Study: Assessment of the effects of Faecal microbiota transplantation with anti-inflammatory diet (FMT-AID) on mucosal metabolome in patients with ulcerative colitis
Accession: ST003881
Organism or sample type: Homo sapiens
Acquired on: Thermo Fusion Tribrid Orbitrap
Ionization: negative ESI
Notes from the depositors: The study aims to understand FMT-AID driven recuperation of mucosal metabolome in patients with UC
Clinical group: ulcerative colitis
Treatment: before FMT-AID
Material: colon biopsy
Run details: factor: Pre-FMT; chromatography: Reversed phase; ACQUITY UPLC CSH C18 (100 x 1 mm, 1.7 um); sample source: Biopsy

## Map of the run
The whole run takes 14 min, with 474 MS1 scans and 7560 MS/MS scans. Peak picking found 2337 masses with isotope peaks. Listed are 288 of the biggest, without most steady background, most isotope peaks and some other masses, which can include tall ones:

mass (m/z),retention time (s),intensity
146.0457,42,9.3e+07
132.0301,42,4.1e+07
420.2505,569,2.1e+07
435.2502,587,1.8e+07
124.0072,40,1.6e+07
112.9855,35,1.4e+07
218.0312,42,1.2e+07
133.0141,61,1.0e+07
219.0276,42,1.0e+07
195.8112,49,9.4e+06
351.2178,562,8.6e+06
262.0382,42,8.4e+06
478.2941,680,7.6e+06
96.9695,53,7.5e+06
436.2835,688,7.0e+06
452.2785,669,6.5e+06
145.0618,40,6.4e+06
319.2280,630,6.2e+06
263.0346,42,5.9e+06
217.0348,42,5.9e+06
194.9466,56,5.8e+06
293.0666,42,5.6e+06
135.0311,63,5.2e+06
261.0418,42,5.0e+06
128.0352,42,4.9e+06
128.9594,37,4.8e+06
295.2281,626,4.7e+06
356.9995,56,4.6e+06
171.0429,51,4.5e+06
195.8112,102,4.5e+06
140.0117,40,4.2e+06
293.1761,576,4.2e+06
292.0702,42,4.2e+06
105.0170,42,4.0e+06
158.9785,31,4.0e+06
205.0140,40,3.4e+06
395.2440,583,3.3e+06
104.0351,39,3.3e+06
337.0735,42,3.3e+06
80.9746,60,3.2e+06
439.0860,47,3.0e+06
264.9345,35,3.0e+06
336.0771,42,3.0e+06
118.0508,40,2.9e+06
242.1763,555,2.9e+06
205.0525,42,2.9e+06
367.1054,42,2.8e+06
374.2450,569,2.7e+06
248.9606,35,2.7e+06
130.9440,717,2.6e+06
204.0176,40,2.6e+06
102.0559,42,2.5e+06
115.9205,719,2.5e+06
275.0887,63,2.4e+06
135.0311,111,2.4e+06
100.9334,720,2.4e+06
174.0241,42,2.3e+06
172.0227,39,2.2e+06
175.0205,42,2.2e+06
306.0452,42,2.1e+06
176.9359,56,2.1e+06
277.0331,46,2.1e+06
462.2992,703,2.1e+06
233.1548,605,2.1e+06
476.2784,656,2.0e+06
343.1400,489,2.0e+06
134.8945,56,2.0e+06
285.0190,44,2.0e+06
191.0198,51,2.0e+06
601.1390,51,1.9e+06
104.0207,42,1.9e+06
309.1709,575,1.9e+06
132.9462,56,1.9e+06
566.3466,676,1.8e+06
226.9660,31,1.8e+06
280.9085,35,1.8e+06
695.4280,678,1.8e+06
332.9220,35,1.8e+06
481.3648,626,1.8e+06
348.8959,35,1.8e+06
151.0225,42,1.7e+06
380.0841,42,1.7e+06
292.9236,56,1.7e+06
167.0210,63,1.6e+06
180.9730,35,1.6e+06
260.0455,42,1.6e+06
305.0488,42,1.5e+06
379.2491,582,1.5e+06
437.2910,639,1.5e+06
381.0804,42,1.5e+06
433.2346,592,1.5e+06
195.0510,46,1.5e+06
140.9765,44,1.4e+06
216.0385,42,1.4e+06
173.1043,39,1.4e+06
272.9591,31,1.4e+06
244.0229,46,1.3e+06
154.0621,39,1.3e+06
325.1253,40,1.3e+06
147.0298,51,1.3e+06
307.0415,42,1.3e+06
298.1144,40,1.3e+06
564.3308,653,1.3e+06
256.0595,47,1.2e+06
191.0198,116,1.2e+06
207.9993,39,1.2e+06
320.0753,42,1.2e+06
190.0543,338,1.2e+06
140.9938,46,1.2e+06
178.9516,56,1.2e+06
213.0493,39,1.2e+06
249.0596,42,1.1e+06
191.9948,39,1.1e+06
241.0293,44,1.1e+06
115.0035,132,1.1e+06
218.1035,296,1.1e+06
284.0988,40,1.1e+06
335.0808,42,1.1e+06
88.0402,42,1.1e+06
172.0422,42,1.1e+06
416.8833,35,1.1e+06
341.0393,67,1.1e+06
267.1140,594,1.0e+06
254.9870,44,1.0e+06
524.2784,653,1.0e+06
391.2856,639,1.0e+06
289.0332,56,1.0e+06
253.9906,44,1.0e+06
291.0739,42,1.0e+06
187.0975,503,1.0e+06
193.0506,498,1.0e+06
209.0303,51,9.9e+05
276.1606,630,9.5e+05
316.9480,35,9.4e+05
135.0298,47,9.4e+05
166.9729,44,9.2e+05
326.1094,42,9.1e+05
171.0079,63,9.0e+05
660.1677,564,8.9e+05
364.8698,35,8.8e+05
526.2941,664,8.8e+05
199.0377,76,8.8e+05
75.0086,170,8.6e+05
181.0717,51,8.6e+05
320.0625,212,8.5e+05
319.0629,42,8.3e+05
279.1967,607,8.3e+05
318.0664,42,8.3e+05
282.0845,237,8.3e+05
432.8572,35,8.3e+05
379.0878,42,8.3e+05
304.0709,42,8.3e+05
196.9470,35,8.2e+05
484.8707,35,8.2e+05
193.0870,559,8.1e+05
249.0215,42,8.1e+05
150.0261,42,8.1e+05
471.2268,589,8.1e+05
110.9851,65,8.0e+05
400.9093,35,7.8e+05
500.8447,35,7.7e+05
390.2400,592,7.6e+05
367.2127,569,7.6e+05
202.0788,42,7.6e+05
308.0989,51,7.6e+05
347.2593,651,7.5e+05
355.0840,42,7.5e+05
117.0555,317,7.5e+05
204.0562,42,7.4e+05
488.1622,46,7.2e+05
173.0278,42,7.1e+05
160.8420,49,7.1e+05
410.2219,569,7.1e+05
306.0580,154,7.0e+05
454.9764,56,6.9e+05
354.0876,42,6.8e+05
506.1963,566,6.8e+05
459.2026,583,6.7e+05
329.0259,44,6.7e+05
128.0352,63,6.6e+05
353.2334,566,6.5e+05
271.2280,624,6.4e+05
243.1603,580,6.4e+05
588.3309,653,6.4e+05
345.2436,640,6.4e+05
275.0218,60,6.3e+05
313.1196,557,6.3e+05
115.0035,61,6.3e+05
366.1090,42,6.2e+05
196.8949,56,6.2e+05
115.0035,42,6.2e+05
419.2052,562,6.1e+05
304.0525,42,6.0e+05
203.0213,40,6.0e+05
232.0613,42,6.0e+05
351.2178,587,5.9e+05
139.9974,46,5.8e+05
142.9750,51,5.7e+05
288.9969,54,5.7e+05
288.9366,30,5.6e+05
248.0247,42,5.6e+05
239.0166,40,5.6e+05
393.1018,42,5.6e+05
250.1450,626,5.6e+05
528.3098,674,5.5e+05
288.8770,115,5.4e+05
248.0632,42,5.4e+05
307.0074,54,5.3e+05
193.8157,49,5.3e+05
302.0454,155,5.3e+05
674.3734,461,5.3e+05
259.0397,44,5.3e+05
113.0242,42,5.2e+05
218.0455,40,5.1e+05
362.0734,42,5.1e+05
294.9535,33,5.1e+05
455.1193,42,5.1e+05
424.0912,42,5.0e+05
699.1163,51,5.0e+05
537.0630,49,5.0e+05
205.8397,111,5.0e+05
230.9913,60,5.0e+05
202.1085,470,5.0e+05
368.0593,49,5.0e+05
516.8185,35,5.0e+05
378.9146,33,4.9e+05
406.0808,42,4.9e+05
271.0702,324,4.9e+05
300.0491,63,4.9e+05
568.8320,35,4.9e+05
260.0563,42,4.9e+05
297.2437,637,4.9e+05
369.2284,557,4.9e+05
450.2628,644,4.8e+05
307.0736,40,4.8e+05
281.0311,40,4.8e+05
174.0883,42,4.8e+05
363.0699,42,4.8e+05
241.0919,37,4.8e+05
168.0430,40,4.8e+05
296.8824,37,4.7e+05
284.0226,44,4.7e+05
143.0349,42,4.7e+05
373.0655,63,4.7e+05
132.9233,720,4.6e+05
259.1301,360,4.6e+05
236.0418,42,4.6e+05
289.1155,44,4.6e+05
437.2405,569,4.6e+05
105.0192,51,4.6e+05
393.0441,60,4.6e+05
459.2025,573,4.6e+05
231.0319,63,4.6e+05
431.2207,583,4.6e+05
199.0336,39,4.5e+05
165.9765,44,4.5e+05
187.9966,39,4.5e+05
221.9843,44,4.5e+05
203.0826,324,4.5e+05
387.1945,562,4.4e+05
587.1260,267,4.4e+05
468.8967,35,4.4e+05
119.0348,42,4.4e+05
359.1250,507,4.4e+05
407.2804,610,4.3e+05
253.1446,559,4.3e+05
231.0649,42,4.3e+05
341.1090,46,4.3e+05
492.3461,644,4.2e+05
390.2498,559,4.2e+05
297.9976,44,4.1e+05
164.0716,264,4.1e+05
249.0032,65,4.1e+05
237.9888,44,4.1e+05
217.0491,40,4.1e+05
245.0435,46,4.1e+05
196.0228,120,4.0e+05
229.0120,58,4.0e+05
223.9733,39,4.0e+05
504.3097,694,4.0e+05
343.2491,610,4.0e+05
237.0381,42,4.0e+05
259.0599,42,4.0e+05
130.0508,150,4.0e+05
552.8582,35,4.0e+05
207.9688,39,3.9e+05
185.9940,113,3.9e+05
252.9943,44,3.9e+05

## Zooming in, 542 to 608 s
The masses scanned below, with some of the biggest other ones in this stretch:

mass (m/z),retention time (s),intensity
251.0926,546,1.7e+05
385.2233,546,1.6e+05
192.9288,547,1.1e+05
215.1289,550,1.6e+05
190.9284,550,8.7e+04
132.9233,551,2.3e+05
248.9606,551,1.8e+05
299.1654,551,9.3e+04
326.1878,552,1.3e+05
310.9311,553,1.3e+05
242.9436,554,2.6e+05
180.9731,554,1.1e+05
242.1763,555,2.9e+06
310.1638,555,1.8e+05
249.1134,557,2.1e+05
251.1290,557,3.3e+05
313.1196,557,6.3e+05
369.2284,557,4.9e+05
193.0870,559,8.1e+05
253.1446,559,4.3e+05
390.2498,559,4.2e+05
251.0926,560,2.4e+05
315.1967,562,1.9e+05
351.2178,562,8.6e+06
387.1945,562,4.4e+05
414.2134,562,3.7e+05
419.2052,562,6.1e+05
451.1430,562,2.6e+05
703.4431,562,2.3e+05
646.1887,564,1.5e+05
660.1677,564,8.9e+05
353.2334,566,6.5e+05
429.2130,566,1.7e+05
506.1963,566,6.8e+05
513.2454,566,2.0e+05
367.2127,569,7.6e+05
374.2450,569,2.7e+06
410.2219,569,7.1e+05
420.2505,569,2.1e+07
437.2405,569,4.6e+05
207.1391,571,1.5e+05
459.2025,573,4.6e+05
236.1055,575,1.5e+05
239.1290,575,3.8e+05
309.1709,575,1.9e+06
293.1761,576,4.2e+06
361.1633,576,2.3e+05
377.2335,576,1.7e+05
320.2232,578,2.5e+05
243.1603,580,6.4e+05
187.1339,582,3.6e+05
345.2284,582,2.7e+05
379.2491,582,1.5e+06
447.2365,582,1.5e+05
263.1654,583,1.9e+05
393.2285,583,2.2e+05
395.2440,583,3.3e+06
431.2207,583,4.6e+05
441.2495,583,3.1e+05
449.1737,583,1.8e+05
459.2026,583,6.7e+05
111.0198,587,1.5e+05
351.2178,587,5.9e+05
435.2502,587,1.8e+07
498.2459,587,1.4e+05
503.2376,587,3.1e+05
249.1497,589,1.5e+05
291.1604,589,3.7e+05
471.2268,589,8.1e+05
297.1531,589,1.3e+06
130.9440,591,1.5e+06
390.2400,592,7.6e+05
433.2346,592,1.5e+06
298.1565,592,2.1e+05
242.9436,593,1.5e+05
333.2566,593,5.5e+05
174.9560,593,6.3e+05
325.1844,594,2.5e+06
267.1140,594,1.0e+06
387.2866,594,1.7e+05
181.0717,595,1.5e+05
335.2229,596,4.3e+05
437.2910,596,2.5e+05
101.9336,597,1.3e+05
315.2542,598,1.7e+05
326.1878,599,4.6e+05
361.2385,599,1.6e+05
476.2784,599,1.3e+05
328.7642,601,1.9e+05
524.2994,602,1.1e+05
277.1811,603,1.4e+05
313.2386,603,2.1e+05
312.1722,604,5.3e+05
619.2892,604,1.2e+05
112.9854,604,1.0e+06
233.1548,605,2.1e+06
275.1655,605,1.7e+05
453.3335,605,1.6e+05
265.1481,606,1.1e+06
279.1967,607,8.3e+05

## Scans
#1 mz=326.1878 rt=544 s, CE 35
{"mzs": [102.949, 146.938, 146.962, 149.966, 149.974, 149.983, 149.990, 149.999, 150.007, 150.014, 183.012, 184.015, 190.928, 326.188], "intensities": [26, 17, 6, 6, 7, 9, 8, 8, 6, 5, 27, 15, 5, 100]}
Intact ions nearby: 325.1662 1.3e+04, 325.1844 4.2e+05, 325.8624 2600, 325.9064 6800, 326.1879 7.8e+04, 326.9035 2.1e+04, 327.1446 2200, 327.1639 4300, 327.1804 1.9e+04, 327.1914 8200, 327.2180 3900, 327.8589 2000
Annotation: Composition C18H29O3S-; not identified further. The selected precursor is its M+1 isotope peak.

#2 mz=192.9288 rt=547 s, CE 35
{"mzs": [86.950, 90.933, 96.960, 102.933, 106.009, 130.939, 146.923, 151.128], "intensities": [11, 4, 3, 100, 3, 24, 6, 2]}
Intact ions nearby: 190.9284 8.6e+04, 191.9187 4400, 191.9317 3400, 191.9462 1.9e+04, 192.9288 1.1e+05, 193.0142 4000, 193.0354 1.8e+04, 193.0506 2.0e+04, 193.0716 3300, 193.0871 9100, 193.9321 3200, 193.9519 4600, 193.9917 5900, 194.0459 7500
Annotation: Reads as inorganic or metal-containing ion.

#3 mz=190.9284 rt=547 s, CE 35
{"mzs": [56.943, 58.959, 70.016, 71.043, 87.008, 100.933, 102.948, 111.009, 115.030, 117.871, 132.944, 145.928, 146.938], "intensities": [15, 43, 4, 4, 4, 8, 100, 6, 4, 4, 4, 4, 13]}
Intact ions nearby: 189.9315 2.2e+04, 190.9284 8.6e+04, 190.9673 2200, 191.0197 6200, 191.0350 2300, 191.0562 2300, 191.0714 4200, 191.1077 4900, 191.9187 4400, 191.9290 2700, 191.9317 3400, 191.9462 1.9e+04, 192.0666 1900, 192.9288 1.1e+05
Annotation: Reads as inorganic or metal-containing ion.

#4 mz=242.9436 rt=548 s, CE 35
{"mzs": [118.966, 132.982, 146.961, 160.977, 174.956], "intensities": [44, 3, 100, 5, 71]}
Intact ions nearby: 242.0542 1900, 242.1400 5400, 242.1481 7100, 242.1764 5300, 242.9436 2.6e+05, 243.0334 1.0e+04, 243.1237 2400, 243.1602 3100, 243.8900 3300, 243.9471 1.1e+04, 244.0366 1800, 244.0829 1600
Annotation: Reads as inorganic or metal-containing ion.

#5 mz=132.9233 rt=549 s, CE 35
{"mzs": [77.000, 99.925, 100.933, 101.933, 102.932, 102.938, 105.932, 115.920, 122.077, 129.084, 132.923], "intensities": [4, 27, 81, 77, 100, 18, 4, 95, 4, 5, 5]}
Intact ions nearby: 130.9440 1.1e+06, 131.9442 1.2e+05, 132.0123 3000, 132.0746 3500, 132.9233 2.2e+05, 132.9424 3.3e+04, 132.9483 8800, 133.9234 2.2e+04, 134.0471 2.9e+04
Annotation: Reads as inorganic or metal-containing ion.

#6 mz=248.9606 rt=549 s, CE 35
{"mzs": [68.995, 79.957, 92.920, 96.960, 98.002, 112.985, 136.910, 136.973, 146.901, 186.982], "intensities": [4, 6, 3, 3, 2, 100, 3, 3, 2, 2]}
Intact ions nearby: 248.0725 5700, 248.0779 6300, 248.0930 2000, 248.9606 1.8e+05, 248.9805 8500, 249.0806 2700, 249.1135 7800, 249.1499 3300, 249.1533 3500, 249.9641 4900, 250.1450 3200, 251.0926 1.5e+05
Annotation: Reads as inorganic or metal-containing ion. This scan alone may not settle the call.

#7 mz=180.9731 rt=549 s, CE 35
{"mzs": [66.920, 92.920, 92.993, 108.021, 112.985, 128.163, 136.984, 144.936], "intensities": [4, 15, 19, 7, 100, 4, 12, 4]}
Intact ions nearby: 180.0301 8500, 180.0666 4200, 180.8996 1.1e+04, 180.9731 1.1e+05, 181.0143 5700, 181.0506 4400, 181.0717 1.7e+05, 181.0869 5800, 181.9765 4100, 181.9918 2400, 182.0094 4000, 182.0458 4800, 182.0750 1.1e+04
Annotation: [M-H+HCOONa]- of C2HF3O2, probably Trifluoroacetic acid, O=C(O)C(F)(F)F. This ion alone may not settle the call. The spectrum may be mixed.
Annotated peaks:
136.984 C2HF3NaO2- loss of CO2
112.985 C2F3O2- loss of CHNaO2

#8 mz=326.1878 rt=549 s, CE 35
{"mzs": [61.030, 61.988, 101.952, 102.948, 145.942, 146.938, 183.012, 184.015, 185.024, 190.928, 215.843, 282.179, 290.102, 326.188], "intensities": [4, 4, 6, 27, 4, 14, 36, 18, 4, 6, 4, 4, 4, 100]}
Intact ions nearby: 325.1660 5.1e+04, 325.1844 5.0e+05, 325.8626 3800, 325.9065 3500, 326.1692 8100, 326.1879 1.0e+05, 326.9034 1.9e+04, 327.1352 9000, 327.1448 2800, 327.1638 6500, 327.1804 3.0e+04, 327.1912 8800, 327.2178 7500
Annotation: Composition C18H29O3S-; not identified further. The selected precursor is its M+1 isotope peak.

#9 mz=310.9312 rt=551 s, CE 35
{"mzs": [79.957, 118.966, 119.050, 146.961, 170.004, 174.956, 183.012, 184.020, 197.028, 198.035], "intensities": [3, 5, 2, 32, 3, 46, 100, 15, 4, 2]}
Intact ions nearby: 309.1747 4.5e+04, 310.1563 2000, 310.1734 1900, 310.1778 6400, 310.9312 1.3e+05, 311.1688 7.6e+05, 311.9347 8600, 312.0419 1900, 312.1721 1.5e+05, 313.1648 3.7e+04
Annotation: Reads as inorganic or metal-containing ion. This scan alone may not settle the call. The spectrum may be mixed.

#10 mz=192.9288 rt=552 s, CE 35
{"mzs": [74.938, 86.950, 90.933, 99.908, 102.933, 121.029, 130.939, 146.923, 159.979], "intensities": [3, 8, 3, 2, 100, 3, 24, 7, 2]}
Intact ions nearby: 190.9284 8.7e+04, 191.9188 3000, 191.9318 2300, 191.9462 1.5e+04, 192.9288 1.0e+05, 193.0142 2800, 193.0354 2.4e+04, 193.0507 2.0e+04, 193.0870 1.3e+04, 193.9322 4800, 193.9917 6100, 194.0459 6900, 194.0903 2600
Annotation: Reads as inorganic or metal-containing ion.

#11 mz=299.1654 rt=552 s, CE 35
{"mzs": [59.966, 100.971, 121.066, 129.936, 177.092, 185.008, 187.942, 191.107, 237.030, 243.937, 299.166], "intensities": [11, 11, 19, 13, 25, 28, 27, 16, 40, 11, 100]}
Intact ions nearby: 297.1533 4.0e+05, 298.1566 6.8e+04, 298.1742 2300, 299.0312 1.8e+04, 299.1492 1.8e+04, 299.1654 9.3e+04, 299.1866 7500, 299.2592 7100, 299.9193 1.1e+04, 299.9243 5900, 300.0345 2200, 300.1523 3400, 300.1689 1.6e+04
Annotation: Tentative composition C19H23O3-.

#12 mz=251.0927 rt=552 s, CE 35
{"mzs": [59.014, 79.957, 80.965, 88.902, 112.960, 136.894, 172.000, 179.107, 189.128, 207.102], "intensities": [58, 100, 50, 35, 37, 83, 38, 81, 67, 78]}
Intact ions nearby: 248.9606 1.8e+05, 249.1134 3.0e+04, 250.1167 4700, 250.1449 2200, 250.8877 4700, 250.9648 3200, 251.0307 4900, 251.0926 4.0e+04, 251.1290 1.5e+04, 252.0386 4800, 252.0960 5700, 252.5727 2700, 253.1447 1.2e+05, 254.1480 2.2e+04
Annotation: Composition C13H15O5-; not identified further. This scan alone may not settle the call. Some main peaks are unassigned, so the spectrum may be mixed.

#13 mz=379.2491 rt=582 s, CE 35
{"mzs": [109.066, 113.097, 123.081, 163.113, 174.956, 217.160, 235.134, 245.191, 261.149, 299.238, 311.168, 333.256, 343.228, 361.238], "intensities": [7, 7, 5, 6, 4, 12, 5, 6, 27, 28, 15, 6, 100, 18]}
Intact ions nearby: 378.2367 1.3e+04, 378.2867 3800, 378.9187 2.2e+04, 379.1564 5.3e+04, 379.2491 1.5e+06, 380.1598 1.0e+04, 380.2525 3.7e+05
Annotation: Putatively 1a,1b-dihomo-PGE2 (LMFA03010155) (C22H36O5, [M-H]-): CCCCCC(O)C=CC1C(O)CC(=O)C1CC=CCCCCCC(=O)O Stereochemistry is not determined. (Lipids and lipid-like molecules > Fatty Acyls).
Annotated peaks:
361.238 C22H33O4- loss of H2O
343.228 C22H31O3- loss of 2 H2O
299.238 C21H31O- loss of CH4O4
261.149 C16H21O3-
245.191 C17H25O-
235.134 C14H19O3-
217.160 C15H21O-
163.113 C11H15O-
123.081 C8H11O-
113.097 C7H13O-
109.066 C7H9O-

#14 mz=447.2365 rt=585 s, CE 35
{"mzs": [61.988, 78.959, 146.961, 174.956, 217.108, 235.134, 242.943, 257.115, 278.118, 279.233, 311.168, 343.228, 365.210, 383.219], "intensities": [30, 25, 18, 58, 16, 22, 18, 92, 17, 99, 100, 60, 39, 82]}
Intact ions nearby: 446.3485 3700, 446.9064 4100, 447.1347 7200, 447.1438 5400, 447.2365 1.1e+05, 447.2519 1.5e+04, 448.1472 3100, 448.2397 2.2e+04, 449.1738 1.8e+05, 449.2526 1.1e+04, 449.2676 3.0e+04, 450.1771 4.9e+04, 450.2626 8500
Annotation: Elutes with scan 13, and together they fit one molecule, C22H36O5, as [M-H]- there and [M-H+HCOONa]- here. The ion is then C23H36NaO7-.
Annotated peaks:
383.219 C22H32NaO4- loss of CH2O2 + H2O
343.228 C22H31O3-
279.233 C18H31O2-
257.115 C14H18NaO3-
235.134 C14H19O3-
217.108 C10H17O5-

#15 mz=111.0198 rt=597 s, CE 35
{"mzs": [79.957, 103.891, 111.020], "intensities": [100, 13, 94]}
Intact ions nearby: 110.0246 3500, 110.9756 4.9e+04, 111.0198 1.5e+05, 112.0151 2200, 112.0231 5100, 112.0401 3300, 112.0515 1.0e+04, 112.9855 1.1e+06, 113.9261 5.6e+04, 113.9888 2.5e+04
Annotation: Reads as inorganic or metal-containing ion. This scan alone may not settle the call.

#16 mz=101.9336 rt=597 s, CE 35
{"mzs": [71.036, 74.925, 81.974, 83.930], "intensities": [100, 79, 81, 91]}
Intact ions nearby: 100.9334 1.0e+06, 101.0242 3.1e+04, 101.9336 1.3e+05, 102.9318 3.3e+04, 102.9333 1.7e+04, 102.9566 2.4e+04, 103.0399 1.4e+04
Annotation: Reads as inorganic or metal-containing ion.

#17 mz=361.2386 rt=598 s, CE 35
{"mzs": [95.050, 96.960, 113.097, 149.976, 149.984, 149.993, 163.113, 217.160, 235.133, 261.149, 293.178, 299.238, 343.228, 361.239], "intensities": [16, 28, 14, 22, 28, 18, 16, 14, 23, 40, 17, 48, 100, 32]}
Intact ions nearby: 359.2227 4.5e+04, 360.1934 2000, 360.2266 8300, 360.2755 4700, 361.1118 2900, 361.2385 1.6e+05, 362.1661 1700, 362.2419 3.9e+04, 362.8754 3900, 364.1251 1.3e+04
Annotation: C22H33O4-; most likely C22H34O4 as [M-H]-. No structure assigned. Likely class: Fatty Acyls.
Annotated peaks:
361.239 precursor
343.228 C22H31O3- loss of H2O
299.238 C21H31O- loss of CH2O3
261.149 C16H21O3-
235.133 C14H19O3-
217.160 C15H21O-
163.113 C11H15O-
113.097 C7H13O-
95.050 C6H7O-
Possible structures for C22H34O4 [M-H]- (probability):
C#CC1CC(=O)C(CCCCCCC(=O)O)C1C=CC(O)CCCCC (0.13)
CCCCCC(O)C=CC1=C(CC=CCCCCCC(=O)O)C(=O)CC1 (in silico) (0.04)
CCCCCC=CCC1C=CC(=O)C1C=CC(O)CCCCCC(=O)O (0.04)
1a,1b-Dihomo-15-deoxy-delta-12,14-PGD2, CCCCCC=CC=C1C(=O)CC(O)C1CC=CCCCCCC(=O)O (0.03)
something else (0.76)

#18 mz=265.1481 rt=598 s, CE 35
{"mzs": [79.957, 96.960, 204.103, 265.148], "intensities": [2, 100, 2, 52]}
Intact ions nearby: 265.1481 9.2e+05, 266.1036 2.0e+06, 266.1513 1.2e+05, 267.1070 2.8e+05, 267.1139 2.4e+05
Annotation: [M-H]- of C12H26O4S; probably Dodecyl sulfate, CCCCCCCCCCCCOS(=O)(=O)O or a near isomer. Likely class: Organic sulfuric acids and derivatives.
Annotated peaks:
265.148 precursor
96.960 HO4S-

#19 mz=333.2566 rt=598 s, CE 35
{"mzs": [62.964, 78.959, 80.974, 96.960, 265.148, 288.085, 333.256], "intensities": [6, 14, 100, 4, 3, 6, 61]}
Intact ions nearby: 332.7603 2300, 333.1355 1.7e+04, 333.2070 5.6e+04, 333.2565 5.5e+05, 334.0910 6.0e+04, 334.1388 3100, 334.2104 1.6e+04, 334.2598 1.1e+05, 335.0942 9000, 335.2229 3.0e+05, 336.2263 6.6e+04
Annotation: C18H38O3P-; most likely C18H39O3P as [M-H]-. No structure assigned.
Annotated peaks:
333.256 precursor
80.974 H2O3P-
78.959 O3P-
Possible structures for C18H39O3P [M-H]- (probability):
CCCCCCCCCCCCCCCCCCO[PH](=O)O (0.29)
octadecan-3-yl dihydrogen phosphite, CCCCCCCCCCCCCCCC(CC)OP(O)O (0.03)
CC(C)CCCCCCCCCCCCCCCOP(O)O (in silico) (0.03)
something else (0.65)

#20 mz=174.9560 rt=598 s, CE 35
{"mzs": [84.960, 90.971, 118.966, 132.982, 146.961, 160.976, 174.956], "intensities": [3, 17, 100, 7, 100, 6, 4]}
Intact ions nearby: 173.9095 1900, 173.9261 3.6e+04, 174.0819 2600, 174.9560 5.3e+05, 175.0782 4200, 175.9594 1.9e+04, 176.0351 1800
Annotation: Probably not a sample metabolite as such: calcium adduct ion, CaC3H3O6-.

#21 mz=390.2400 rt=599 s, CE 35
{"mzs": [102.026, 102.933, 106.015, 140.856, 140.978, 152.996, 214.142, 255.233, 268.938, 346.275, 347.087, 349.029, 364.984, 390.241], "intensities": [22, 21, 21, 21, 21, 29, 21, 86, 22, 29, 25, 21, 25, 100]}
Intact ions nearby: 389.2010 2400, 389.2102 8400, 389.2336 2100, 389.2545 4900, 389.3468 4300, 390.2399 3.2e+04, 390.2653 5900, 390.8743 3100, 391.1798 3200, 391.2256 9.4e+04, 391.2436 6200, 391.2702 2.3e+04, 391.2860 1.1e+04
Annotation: Tentative composition C21H32N3O4-. This scan alone may not settle the call.

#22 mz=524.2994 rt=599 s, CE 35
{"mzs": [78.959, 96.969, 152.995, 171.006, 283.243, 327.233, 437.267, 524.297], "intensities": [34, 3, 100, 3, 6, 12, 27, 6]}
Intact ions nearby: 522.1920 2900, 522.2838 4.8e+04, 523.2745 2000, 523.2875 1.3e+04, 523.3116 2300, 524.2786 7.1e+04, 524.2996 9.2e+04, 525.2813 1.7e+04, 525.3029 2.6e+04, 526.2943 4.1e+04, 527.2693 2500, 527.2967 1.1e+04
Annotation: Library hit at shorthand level: LPS 18:0 | C24H48NO9P | [M-H]-.
Annotated peaks:
524.297 precursor
437.267 C21H42O7P- loss of C3H5NO2
171.006 C3H8O6P-
152.995 C3H6O5P-
78.959 O3P-

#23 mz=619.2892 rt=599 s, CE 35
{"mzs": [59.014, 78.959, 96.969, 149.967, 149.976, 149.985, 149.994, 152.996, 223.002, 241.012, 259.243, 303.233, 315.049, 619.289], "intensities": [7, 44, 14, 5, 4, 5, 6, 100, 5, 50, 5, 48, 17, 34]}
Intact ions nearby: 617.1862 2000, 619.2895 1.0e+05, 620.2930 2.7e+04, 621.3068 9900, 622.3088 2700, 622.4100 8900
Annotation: Level 3: LPI 20:4 | C29H49O12P | [M-H]-. The chain is known only by its carbons and double bonds.
Annotated peaks:
619.289 precursor
315.049 C9H16O10P-
303.233 C20H31O2-
259.243 C19H31-
241.012 C6H10O8P-
223.002 C6H8O7P-
152.996 C3H6O5P-
96.969 H2O4P-
78.959 O3P-
59.014 C2H3O2-

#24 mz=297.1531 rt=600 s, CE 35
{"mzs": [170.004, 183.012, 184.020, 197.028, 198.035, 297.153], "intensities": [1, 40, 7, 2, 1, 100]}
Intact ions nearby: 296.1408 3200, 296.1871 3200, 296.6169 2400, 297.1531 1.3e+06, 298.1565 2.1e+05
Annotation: Composition C16H25O3S-; not identified further. Likely class: Benzene and substituted derivatives.
Annotated peaks:
297.153 precursor
197.028 C9H9O3S-
184.020 C8H8O3S-•
183.012 C8H7O3S-

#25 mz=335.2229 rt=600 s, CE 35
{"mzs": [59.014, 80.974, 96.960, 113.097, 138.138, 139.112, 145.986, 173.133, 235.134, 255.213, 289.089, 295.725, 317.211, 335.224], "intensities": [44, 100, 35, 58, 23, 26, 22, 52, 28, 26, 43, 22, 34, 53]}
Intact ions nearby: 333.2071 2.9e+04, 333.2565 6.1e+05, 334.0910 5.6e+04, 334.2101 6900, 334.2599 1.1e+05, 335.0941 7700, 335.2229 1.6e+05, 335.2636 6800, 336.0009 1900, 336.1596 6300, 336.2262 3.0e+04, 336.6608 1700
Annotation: C20H31O4-; most likely C20H32O4 as [M-H]-. No structure assigned. Some main peaks are unassigned, so the spectrum may be mixed.

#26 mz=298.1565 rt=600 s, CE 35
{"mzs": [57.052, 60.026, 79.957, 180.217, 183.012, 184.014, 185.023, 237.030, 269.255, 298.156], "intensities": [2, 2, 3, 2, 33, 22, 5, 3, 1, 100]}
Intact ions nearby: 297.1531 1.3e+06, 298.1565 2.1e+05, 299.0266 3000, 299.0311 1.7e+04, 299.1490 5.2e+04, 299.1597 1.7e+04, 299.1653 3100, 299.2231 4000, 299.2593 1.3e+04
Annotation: C16H25O3S-; most likely C16H26O3S as [M-H]-. No structure assigned. Likely class: Benzene and substituted derivatives. The selected precursor is its M+1 isotope peak.

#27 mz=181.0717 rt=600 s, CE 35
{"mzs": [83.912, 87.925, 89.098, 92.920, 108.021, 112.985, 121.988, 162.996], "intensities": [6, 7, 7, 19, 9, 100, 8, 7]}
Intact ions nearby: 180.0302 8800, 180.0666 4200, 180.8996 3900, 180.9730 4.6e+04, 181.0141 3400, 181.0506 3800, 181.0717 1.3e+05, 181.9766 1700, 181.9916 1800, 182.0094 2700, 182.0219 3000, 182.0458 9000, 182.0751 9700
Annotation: Tentative composition C6H13O6-. This scan alone may not settle the call. Some main peaks are unassigned, so the spectrum may be mixed.

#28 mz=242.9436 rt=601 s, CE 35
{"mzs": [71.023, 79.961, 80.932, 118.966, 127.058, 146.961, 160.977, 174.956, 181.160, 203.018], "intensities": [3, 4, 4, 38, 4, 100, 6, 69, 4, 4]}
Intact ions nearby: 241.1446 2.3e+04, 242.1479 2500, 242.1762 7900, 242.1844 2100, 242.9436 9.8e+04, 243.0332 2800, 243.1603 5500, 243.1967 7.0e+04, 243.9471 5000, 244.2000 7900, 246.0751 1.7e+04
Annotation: Reads as inorganic or metal-containing ion. This scan alone may not settle the call.

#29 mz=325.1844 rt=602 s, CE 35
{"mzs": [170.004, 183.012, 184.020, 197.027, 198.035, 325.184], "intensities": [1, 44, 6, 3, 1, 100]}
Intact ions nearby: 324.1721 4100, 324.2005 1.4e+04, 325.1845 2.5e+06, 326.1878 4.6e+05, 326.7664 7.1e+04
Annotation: Tentatively 4-dodecan-6-ylbenzenesulfonic acid, CCCCCCC(CCCCC)c1ccc(S(=O)(=O)O)cc1 or a related isomer (C18H30O3S, [M-H]-). Likely class: Benzene and substituted derivatives.
Annotated peaks:
325.184 precursor
197.027 C9H9O3S-
184.020 C8H8O3S-•
183.012 C8H7O3S-

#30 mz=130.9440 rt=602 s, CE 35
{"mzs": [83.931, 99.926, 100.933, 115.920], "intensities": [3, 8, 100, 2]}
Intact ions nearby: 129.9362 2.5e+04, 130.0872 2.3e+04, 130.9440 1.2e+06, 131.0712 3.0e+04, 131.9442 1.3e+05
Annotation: Reads as inorganic or metal-containing ion.

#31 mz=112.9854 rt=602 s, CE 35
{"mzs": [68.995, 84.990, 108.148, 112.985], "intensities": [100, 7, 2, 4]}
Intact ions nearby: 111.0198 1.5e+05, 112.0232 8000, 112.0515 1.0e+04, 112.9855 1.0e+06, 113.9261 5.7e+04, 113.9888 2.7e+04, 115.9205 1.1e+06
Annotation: [M-H]- of C2HF3O2, probably Trifluoroacetic acid, O=C(O)C(F)(F)F.
Annotated peaks:
112.985 precursor
84.990 CF3O- loss of CO
68.995 CF3- loss of CO2
Possible structures for C2HF3O2 [M-H]- (probability):
Trifluoroacetic acid, O=C(O)C(F)(F)F (0.81)
something else (0.19)

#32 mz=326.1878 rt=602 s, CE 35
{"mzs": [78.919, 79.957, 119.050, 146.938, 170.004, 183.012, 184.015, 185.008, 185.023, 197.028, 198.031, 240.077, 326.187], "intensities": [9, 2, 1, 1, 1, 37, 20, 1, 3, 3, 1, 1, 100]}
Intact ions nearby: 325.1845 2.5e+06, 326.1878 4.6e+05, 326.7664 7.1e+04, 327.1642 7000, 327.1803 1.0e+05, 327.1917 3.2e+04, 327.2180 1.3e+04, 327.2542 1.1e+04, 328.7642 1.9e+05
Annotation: Tentatively 4-dodecan-6-ylbenzenesulfonic acid, CCCCCCC(CCCCC)c1ccc(S(=O)(=O)O)cc1 or a related isomer (C18H30O3S, [M-H]-). Likely class: Benzene and substituted derivatives. The selected precursor is its M+1 isotope peak.

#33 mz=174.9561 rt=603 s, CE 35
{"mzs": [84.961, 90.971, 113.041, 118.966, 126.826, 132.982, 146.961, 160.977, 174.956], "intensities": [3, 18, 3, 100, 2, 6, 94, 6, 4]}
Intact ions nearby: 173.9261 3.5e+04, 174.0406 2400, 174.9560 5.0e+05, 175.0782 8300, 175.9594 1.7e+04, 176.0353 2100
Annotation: Probably not a sample metabolite as such: calcium adduct ion, CaC3H3O6-.

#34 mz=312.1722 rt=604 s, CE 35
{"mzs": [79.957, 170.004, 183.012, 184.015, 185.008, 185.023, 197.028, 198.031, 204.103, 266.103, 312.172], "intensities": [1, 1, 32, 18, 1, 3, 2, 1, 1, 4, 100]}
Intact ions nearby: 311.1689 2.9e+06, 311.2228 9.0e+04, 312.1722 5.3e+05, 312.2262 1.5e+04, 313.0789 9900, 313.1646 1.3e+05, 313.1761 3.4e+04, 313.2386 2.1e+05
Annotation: C17H27O3S-; most likely C17H28O3S as [M-H]-. No structure assigned. Likely class: Benzene and substituted derivatives. The selected precursor is its M+1 isotope peak.

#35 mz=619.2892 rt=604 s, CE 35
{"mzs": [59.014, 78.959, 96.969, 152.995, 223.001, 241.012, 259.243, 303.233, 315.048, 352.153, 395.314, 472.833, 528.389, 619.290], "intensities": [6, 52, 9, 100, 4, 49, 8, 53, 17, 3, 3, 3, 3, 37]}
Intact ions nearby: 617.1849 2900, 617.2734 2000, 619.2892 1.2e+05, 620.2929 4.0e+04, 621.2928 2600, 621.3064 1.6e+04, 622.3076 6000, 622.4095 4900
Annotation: LPI 20:4, C29H49O12P, [M-H]-; lysophosphatidylinositol by its class-specific fragments.
Annotated peaks:
619.290 precursor
315.048 C9H16O10P-
303.233 C20H31O2-
259.243 C19H31-
241.012 C6H10O8P-
152.995 C3H6O5P-
96.969 H2O4P-
78.959 O3P-
59.014 C2H3O2-

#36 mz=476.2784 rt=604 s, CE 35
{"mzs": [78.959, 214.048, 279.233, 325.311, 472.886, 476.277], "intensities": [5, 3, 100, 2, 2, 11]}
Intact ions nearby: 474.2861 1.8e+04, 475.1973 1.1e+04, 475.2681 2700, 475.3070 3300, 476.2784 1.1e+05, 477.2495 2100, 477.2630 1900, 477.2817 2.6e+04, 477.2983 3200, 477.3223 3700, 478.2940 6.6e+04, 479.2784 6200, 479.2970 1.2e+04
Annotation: [M-H]- of LPE 18:2, C23H44NO7P (rule-based lipid annotation).
Annotated peaks:
476.277 precursor
279.233 C18H31O2-
78.959 O3P-

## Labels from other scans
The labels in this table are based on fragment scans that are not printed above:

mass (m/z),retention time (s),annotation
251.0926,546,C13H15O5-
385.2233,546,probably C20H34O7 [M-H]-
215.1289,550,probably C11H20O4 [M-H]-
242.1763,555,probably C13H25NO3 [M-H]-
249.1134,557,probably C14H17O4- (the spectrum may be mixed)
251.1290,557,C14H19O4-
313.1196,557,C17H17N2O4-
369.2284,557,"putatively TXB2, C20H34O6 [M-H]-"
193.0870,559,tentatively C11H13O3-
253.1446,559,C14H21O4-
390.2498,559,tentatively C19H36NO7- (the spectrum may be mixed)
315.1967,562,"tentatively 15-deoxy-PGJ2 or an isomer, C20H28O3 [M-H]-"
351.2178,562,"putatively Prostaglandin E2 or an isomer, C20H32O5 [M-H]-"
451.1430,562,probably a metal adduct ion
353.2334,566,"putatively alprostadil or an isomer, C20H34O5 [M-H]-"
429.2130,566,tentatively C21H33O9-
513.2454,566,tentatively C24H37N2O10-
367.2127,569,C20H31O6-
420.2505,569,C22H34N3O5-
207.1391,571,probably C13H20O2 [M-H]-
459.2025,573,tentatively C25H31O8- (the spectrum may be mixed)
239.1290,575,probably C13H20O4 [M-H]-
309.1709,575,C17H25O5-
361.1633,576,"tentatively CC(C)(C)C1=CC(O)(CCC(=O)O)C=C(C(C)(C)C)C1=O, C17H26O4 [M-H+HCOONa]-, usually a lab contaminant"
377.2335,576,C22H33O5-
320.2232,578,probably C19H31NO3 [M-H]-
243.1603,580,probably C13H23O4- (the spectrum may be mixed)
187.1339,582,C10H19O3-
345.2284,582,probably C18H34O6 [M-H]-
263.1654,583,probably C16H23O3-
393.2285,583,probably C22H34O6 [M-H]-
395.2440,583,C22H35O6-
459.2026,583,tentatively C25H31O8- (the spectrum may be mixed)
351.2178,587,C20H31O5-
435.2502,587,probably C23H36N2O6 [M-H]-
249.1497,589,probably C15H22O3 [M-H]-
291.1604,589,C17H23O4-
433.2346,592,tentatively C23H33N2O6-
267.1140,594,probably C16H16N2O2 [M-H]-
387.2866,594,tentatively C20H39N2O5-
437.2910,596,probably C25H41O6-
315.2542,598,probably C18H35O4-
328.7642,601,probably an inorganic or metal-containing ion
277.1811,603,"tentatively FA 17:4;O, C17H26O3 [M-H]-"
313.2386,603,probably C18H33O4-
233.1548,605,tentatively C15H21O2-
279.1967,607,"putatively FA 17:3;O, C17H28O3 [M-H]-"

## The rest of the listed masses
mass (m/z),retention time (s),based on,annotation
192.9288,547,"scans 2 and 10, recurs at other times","probably an inorganic or metal-containing ion (perhaps background, or a peak's tail)"
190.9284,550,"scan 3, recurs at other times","probably an inorganic or metal-containing ion (perhaps background, or a peak's tail)"
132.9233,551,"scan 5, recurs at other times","probably an inorganic or metal-containing ion (perhaps background, or a peak's tail)"
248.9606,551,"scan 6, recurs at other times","probably an inorganic or metal-containing ion (perhaps background, or a peak's tail)"
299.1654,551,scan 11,tentatively C19H23O3-
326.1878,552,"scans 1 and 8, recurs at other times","perhaps an isotope peak of C18H29O3S- (perhaps background, or a peak's tail)"
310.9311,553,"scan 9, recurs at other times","probably an inorganic or metal-containing ion (perhaps background, or a peak's tail)"
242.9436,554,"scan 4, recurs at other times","probably an inorganic or metal-containing ion (perhaps background, or a peak's tail)"
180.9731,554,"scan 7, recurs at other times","likely Trifluoroacetic acid, C2HF3O2 [M-H+HCOONa]- (the spectrum may be mixed), usually a lab contaminant (perhaps background, or a peak's tail)"
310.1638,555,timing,probably [M-H+HCOONa]- of the molecule that gives 242.1763 (C13H25NO3)
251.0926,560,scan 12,probably C13H15O5- (the spectrum may be mixed)
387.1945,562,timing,probably [M+Cl]- of the molecule that gives 351.2178 (putatively Prostaglandin E2 or an isomer)
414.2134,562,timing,probably [M+NO3]- of the molecule that gives 351.2178 (putatively Prostaglandin E2 or an isomer)
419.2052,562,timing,probably [M-H+HCOONa]- of the molecule that gives 351.2178 (putatively Prostaglandin E2 or an isomer)
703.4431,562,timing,probably [2M-H]- of the molecule that gives 351.2178 (putatively Prostaglandin E2 or an isomer)
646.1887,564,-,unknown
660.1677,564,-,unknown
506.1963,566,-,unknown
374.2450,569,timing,probably [M-H]- of the molecule that gives 420.2505 (C21H33N3O3)
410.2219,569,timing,probably [M+Cl]- of the molecule that gives 420.2505 (C21H33N3O3)
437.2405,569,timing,probably [M+NO3]- of the molecule that gives 420.2505 (C21H33N3O3)
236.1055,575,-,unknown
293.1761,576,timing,"probably [M-H]- of the molecule that gives 361.1633 (tentatively CC(C)(C)C1=CC(O)(CCC(=O)O)C=C(C(C)(C)C)C1=O), usually a lab contaminant"
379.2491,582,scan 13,"putatively 1a,1b-dihomo-PGE2 (LMFA03010155), C22H36O5 [M-H]-"
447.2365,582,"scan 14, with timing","probably [M-H+HCOONa]- of the molecule that gives 379.2491 (putatively 1a,1b-dihomo-PGE2 (LMFA03010155))"
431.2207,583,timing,probably [M+Cl]- of the molecule that gives 395.2440 (C22H36O6)
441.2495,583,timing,probably [M+HCOO]- of the molecule that gives 395.2440 (C22H36O6)
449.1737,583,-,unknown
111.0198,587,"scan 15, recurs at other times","probably an inorganic or metal-containing ion (perhaps background, or a peak's tail)"
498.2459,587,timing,probably [M+NO3]- of the molecule that gives 435.2502 (C23H36N2O6)
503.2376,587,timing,probably [M-H+HCOONa]- of the molecule that gives 435.2502 (C23H36N2O6)
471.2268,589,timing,probably [M+Cl]- of the molecule that gives 435.2502 (C23H36N2O6)
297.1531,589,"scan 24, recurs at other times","C16H25O3S- (perhaps background, or a peak's tail)"
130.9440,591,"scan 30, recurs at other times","probably an inorganic or metal-containing ion (perhaps background, or a peak's tail)"
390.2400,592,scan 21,tentatively C21H32N3O4-
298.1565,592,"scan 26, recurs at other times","perhaps an isotope peak of C16H25O3S- (perhaps background, or a peak's tail)"
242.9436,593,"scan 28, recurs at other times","probably an inorganic or metal-containing ion (perhaps background, or a peak's tail)"
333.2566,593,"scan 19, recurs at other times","probably C18H39O3P [M-H]- (perhaps background, or a peak's tail)"
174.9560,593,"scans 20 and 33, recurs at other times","probably a calcium adduct ion (perhaps background, or a peak's tail)"
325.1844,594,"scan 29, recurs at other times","tentatively 4-dodecan-6-ylbenzenesulfonic acid or an isomer, C18H30O3S [M-H]-, usually a lab contaminant (perhaps background, or a peak's tail)"
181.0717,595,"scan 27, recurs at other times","tentatively C6H13O6- (the spectrum may be mixed) (perhaps background, or a peak's tail)"
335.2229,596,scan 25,probably C20H32O4 [M-H]- (the spectrum may be mixed)
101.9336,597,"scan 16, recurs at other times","probably an inorganic or metal-containing ion (perhaps background, or a peak's tail)"
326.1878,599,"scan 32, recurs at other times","perhaps an isotope peak of C18H29O3S- (perhaps background, or a peak's tail)"
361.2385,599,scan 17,probably C22H34O4 [M-H]-
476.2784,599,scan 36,"LPE 18:2, C23H44NO7P [M-H]-"
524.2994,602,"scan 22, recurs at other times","putatively LPS 18:0, C24H48NO9P [M-H]- (perhaps background, or a peak's tail)"
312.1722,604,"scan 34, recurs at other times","perhaps an isotope peak of C17H27O3S- (perhaps background, or a peak's tail)"
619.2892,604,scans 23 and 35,"LPI 20:4, C29H49O12P [M-H]-"
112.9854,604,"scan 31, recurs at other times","likely Trifluoroacetic acid, C2HF3O2 [M-H]-, usually a lab contaminant (perhaps background, or a peak's tail)"
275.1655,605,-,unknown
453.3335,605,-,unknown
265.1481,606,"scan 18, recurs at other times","likely Dodecyl sulfate or an isomer, C12H26O4S [M-H]-, usually a lab contaminant (perhaps background, or a peak's tail)"

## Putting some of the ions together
- At 555 s, 2 masses probably come from one molecule, C13H25NO3: 242.1763 [M-H]- and 310.1638 [M-H+HCOONa]-.
- At 562 s, 5 masses probably come from one molecule, putatively Prostaglandin E2 or an isomer (C20H32O5): 351.2178 [M-H]-, 387.1945 [M+Cl]-, 414.2134 [M+NO3]-, 419.2052 [M-H+HCOONa]- and 703.4431 [2M-H]-.
- At 569 s, 4 masses probably come from one molecule, C21H33N3O3: 420.2505 [M+HCOO]-, 374.2450 [M-H]-, 410.2219 [M+Cl]- and 437.2405 [M+NO3]-.
- At 576 s, 2 masses probably come from one molecule, tentatively CC(C)(C)C1=CC(O)(CCC(=O)O)C=C(C(C)(C)C)C1=O (C17H26O4), usually a lab contaminant: 361.1633 [M-H+HCOONa]- and 293.1761 [M-H]-.
- At 582 s, 2 masses probably come from one molecule, putatively 1a,1b-dihomo-PGE2 (LMFA03010155) (C22H36O5): 379.2491 [M-H]- and 447.2365 [M-H+HCOONa]-.
- At 583 s, 3 masses probably come from one molecule, C22H36O6: 395.2440 [M-H]-, 441.2495 [M+HCOO]- and 431.2207 [M+Cl]-.
- At 587 s, 4 masses probably come from one molecule, C23H36N2O6: 435.2502 [M-H]-, 471.2268 [M+Cl]-, 498.2459 [M+NO3]- and 503.2376 [M-H+HCOONa]-.